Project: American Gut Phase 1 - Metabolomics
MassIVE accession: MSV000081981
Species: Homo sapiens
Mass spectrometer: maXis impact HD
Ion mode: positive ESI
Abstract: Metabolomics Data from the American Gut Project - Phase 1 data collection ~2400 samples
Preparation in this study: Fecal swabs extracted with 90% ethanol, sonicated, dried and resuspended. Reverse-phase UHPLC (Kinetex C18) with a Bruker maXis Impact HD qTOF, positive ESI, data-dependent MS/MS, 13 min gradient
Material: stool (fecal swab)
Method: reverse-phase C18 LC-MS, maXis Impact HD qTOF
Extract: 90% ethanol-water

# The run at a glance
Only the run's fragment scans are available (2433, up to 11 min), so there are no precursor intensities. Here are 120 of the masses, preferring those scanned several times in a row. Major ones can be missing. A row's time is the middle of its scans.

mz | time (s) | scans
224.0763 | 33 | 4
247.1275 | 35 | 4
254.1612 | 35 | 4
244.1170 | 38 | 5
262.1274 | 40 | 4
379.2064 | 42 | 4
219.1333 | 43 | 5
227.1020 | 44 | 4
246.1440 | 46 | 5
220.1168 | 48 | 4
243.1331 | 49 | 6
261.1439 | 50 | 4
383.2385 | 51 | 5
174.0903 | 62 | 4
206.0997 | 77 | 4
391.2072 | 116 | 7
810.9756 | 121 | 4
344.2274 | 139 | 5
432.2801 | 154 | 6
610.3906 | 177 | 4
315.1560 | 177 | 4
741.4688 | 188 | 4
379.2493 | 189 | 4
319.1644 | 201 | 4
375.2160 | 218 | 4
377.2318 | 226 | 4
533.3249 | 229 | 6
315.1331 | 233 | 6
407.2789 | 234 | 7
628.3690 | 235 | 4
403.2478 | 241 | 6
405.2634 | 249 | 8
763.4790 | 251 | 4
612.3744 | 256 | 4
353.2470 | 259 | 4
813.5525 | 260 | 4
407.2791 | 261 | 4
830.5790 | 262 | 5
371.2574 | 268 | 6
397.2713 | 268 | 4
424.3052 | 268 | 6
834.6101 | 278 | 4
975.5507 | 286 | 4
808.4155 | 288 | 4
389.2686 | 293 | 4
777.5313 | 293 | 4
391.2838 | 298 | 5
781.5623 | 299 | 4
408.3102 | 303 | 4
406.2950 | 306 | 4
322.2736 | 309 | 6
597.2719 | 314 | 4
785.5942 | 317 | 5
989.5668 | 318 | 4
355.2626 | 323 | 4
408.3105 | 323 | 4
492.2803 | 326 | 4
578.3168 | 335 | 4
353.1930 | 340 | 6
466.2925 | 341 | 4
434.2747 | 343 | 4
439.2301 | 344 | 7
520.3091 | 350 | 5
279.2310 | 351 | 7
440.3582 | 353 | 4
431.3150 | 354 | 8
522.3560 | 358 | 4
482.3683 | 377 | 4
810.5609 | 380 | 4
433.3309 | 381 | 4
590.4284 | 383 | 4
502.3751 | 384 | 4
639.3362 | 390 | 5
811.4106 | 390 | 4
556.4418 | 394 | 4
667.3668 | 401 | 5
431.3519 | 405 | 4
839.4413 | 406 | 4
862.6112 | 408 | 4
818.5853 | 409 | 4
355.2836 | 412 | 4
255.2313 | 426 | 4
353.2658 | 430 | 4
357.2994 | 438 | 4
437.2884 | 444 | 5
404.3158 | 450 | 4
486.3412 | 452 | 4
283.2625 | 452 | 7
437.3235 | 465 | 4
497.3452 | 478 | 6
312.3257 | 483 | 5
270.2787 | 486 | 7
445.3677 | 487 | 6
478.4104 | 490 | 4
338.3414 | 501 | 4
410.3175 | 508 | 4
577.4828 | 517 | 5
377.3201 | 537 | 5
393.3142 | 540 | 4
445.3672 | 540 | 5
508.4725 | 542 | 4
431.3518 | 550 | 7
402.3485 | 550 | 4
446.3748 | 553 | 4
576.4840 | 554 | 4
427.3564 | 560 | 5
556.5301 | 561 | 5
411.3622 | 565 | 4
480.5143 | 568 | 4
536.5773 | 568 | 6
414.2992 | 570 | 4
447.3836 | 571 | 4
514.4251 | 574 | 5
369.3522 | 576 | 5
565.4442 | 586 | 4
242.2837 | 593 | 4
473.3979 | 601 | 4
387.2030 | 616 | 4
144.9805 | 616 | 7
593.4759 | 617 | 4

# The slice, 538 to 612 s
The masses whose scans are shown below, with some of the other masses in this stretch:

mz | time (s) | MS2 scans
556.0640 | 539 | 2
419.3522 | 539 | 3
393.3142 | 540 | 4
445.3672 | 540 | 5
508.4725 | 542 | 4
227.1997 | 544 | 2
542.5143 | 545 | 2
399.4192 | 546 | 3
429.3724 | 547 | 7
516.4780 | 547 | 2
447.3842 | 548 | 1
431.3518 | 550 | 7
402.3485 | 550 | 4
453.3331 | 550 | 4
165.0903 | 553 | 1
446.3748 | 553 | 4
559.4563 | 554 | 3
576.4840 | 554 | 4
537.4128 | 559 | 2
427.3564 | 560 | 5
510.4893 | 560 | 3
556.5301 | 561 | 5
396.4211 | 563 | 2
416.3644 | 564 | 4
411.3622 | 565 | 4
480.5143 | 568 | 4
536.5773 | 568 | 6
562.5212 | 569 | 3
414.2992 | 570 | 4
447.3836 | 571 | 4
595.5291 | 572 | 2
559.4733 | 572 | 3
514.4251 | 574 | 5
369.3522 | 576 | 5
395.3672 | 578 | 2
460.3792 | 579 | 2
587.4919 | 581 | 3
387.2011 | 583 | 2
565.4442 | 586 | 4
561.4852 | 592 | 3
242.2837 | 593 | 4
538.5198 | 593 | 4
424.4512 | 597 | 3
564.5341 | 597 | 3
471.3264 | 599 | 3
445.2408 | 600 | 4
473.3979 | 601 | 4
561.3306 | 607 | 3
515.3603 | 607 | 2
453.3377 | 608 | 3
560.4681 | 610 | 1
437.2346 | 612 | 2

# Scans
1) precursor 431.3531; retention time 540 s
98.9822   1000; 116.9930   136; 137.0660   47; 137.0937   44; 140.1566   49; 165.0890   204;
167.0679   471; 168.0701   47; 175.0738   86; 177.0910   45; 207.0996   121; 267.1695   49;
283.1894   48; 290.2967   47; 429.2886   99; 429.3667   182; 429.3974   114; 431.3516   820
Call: Best ion formula, uncertain: C28H47O3+. A better scan would help confirm this.

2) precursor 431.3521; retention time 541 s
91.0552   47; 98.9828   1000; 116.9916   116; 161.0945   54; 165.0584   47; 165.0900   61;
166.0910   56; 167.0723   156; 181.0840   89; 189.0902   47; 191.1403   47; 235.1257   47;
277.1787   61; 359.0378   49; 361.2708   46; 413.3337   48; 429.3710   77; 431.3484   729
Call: Best ion formula, uncertain: C28H47O3+. A better scan would help confirm this. Some main peaks are unassigned, so the spectrum may be mixed.

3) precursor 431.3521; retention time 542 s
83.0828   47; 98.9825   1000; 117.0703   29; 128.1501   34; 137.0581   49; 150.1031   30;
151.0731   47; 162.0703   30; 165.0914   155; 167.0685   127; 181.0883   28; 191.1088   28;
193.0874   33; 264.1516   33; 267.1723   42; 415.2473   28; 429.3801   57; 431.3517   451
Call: Best ion formula, uncertain: C28H47O3+. A better scan would help confirm this. Some main peaks are unassigned, so the spectrum may be mixed.

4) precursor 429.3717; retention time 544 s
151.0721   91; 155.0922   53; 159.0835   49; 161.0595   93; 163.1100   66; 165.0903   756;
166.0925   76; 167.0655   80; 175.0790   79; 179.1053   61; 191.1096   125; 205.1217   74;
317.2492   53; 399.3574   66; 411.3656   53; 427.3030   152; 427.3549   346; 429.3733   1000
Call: The ion is C29H49O2+.

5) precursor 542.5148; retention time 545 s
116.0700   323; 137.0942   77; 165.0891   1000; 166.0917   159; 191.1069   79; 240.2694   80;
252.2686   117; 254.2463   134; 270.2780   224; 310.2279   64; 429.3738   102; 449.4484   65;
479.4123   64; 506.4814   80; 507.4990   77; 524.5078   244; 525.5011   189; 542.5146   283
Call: Best ion formula, uncertain: C33H68NO4+.
Peaks:
  m/z 116.0700 C5H10NO2+
  m/z 137.0942 C9H13O+
  m/z 165.0891 C10H13O2+
  m/z 252.2686 C17H34N+
  m/z 254.2463 C16H32NO+
  m/z 270.2780 C17H36NO+
  m/z 542.5146 C33H68NO4+ precursor

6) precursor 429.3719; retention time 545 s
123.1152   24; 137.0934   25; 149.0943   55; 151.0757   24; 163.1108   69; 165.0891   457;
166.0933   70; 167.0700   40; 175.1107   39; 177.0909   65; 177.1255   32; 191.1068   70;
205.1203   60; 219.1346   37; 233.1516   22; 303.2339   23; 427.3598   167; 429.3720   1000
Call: Best ion formula, uncertain: C29H49O2+. Likely class: Prenol lipids.
Peaks:
  m/z 123.1152 C9H15+
  m/z 149.0943 C10H13O+
  m/z 163.1108 C11H15O+
  m/z 165.0891 C10H13O2+
  m/z 175.1107 C12H15O+
  m/z 177.0909 C11H13O2+
  m/z 177.1255 C12H17O+
  m/z 191.1068 C12H15O2+
  m/z 205.1203 C13H17O2+
  m/z 233.1516 C15H21O2+ (loss of C14H28)
  m/z 429.3720 C29H49O2+ precursor

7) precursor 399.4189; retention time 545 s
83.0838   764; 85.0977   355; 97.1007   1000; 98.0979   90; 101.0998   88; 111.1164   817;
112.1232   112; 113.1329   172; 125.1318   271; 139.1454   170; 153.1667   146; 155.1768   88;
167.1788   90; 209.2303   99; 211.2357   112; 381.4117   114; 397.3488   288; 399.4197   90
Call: Ranked ion formulas (unconfirmed): C26H55O2+ 0.80. If right, neutral C26H54O2, [M+H]+. If C26H55O2+: fragments: 167.1788 C12H23+, 125.1318 C9H17+, 111.1164 C8H15+, 97.1007 C7H13+, 83.0838 C6H11+. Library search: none.

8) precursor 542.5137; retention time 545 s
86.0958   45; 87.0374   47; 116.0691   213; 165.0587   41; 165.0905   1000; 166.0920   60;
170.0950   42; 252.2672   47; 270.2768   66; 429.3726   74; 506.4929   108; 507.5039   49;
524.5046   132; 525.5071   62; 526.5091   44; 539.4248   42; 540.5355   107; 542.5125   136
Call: Best ion formula, uncertain: C33H68NO4+.
Peaks:
  m/z 86.0958 C5H12N+
  m/z 116.0691 C5H10NO2+
  m/z 165.0905 C10H13O2+
  m/z 252.2672 C17H34N+
  m/z 270.2768 C17H36NO+
  m/z 506.4929 C33H64NO2+ (loss of 2 H2O)
  m/z 542.5125 C33H68NO4+ precursor

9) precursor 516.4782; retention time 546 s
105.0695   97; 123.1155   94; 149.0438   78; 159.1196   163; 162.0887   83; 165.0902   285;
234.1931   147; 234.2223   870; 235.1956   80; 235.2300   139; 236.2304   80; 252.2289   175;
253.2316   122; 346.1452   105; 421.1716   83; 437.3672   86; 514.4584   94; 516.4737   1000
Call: The ion is C34H62NO2+.

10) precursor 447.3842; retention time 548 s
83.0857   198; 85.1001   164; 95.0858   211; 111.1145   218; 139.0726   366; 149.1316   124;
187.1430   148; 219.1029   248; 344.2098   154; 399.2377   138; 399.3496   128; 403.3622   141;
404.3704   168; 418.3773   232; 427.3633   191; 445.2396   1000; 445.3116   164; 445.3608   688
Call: Small ions: 149.1316 C11H17+, 95.0858 C7H11+, 85.1001 C6H13+, 83.0857 C6H11+. No formula scored well. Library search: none.

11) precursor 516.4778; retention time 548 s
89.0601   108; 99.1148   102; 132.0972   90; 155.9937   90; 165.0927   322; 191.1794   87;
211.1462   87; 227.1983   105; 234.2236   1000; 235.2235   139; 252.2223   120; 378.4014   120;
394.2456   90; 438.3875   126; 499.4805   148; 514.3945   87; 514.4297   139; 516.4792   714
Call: Small ions: 89.0601 C4H9O2+. No formula scored well. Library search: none.

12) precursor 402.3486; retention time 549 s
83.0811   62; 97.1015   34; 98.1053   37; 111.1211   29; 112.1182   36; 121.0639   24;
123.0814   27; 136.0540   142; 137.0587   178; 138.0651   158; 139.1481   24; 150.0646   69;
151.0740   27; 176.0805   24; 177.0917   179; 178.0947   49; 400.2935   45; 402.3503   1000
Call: Small ions: 139.1481 C10H19+, 97.1015 C7H13+. No formula scored well. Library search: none.

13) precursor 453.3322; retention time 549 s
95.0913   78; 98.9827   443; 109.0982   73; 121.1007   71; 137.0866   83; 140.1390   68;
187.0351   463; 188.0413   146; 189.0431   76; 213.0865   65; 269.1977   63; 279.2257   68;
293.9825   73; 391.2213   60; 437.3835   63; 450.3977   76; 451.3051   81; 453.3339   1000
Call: Best ion formula, uncertain: C30H45O3+. A better scan would help confirm this.

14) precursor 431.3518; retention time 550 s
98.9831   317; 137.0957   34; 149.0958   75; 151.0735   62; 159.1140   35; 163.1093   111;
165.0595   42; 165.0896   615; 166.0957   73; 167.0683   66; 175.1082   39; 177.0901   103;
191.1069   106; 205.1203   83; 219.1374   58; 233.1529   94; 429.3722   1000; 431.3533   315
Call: Best ion formula, uncertain: C28H47O3+. A better scan would help confirm this.

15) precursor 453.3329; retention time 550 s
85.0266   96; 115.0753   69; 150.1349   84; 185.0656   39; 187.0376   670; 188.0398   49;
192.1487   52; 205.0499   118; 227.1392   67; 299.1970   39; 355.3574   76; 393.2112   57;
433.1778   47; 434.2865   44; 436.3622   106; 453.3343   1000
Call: Best ion formula, uncertain: C30H45O3+. A better scan would help confirm this.
Peaks:
  m/z 85.0266 C4H5O2+
  m/z 115.0753 C6H11O2+
  m/z 187.0376 C11H7O3+
  m/z 299.1970 C20H27O2+ (loss of C10H18O)
  m/z 453.3343 C30H45O3+ precursor

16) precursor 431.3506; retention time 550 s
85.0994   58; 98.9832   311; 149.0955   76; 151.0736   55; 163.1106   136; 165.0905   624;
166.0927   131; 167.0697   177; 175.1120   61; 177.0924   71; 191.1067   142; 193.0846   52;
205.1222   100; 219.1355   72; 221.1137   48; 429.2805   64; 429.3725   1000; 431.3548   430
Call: Best ion formula, uncertain: C28H47O3+. A better scan would help confirm this.

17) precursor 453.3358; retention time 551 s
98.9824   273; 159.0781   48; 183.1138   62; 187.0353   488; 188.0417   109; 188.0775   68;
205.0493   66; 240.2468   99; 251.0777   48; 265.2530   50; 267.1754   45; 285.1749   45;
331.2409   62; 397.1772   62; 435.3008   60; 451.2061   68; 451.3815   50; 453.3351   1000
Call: Best ion formula, uncertain: C30H45O3+.

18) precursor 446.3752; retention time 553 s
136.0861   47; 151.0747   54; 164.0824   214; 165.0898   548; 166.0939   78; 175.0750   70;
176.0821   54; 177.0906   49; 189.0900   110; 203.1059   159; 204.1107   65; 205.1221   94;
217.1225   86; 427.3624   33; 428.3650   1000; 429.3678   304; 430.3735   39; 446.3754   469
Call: Ranked ion formulas (unconfirmed): C25H53NO3P+ 0.15. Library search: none.

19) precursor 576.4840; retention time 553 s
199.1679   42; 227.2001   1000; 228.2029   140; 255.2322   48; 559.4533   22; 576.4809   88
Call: Tentatively CCCCCCCCCCCC(=O)OCCOCCOCCOCCOC(=O)CCCCCCCCCCC or a related isomer (C32H62O7, [M+NH4]+).
Peaks:
  m/z 199.1679 C12H23O2+
  m/z 227.2001 C14H27O2+
  m/z 576.4809 C32H66NO7+ precursor

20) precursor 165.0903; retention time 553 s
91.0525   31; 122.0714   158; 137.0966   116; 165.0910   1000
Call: The ion is C10H13O2+. Possibly formed in the source.
Peaks:
  m/z 91.0525 C7H7+ (loss of C3H6O2)
  m/z 122.0714 C8H10O+•
  m/z 165.0910 C10H13O2+ precursor

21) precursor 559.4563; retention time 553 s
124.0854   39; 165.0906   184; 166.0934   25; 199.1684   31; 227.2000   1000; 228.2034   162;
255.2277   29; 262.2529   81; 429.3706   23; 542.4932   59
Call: Appears at about the same time as scan 19, and together they fit one molecule, C32H62O7, as [M+NH4]+ there and [M+H]+ here. That would make the ion C32H63O7+.
Peaks:
  m/z 165.0906 C10H13O2+
  m/z 227.2000 C14H27O2+
Possible structures (probability):
  CCCCCCCCCCCC(=O)OCCOCCOCCOCCOC(=O)CCCCCCCCCCC as [M+H]+ 0.38
  CCCCCCCCCCCC(=O)OCCOCCOCCOCCOCCOCCOCCCCCCCC as [M+H-H2O]+ 0.10
  none of these 0.52

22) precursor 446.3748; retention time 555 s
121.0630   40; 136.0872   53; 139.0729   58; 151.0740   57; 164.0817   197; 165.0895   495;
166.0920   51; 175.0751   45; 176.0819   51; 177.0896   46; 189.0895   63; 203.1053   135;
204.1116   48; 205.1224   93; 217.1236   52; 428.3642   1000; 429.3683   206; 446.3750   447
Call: Precursor loses H2O to 428.3642. Ranked ion formulas (unconfirmed): C25H53NO3P+ 0.12. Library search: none.

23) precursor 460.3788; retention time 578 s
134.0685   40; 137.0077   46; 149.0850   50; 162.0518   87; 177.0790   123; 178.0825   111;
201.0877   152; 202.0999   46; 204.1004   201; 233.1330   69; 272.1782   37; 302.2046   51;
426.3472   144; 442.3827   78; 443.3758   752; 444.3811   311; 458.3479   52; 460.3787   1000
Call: Best ion formula, uncertain: C29H50NO3+.
Peaks:
  m/z 204.1004 C12H14NO2+
  m/z 426.3472 C29H46O2+•
  m/z 443.3758 C29H49NO2+•
  m/z 460.3787 C29H50NO3+ precursor

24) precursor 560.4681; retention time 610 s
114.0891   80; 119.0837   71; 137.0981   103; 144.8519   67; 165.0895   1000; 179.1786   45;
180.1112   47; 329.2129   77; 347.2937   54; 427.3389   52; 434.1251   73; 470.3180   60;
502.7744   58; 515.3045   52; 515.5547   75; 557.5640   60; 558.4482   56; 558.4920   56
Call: Best ion formula, uncertain: C35H62NO4+. Likely class: Prenol lipids.
Peaks:
  m/z 119.0837 C9H11+
  m/z 165.0895 C10H13O2+
  m/z 179.1786 C13H23+
  m/z 347.2937 C23H39O2+
Possible structures for C35H58O4 [M+NH4]+ (probability):
  C=C(C)CCOC(=O)Oc1c(C)c(C)c2c(c1C)CCC(C)(CCCC(C)CCCC(C)CCCC(C)C)O2 0.14
  CCC(=O)CCC(=O)Oc1c(C)c(C)c2c(c1C)CCC(C)(CCCC(C)CCCC(C)CCCC(C)C)O2 0.13
  CC(C)=CCOC(=O)Oc1c(C)c(C)c2c(c1C)CCC(C)(CCCC(C)CCCC(C)CCCC(C)C)O2 0.08
  none of these 0.65

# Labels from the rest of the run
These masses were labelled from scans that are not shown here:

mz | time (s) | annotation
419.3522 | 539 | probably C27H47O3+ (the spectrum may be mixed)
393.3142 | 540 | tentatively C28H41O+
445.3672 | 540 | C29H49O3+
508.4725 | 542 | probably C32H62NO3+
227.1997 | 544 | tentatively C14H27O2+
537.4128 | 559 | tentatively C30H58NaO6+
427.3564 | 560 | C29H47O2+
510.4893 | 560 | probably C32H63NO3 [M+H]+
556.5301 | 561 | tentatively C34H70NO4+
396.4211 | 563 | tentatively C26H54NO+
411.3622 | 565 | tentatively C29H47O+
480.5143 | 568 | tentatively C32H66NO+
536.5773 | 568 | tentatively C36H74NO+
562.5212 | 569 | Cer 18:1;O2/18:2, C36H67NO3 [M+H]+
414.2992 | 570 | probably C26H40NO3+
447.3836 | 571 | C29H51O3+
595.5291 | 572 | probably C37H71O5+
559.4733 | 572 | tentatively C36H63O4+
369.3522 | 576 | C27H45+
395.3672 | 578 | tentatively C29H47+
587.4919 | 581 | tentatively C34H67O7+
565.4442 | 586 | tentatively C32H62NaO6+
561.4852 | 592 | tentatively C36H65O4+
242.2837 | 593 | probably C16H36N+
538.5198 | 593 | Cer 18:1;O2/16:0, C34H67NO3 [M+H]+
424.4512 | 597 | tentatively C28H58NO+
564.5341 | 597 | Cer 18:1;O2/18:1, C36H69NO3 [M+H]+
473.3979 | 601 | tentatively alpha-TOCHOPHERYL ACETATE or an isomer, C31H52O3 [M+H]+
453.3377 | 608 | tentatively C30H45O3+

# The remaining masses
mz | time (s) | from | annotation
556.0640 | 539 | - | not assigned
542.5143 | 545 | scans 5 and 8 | tentatively C33H68NO4+
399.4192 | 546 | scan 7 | not assigned
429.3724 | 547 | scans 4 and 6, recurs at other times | probably C29H49O2+ (perhaps background, or a peak's tail)
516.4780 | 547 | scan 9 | probably C34H62NO2+
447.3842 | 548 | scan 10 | not assigned
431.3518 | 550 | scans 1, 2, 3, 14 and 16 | tentatively C28H47O3+
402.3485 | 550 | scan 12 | not assigned
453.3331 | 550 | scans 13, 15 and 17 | tentatively C30H45O3+
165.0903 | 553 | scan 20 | C10H13O2+
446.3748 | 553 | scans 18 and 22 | not assigned
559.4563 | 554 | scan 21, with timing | probably [M+H]+ of the molecule that gives 576.4840 (C32H62O7), usually a lab contaminant
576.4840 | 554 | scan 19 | tentatively CCCCCCCCCCCC(=O)OCCOCCOCCOCCOC(=O)CCCCCCCCCCC or an isomer, C32H62O7 [M+NH4]+, usually a lab contaminant
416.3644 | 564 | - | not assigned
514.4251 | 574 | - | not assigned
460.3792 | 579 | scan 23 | tentatively C29H50NO3+
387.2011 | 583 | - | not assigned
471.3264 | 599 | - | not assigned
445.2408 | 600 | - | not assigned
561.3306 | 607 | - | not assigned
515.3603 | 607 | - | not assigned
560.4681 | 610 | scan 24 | tentatively C35H62NO4+
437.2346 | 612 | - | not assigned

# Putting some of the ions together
- At 554 s, 2 masses probably come from one molecule, tentatively CCCCCCCCCCCC(=O)OCCOCCOCCOCCOC(=O)CCCCCCCCCCC or an isomer (C32H62O7), usually a lab contaminant: 576.4840 [M+NH4]+ and 559.4563 [M+H]+.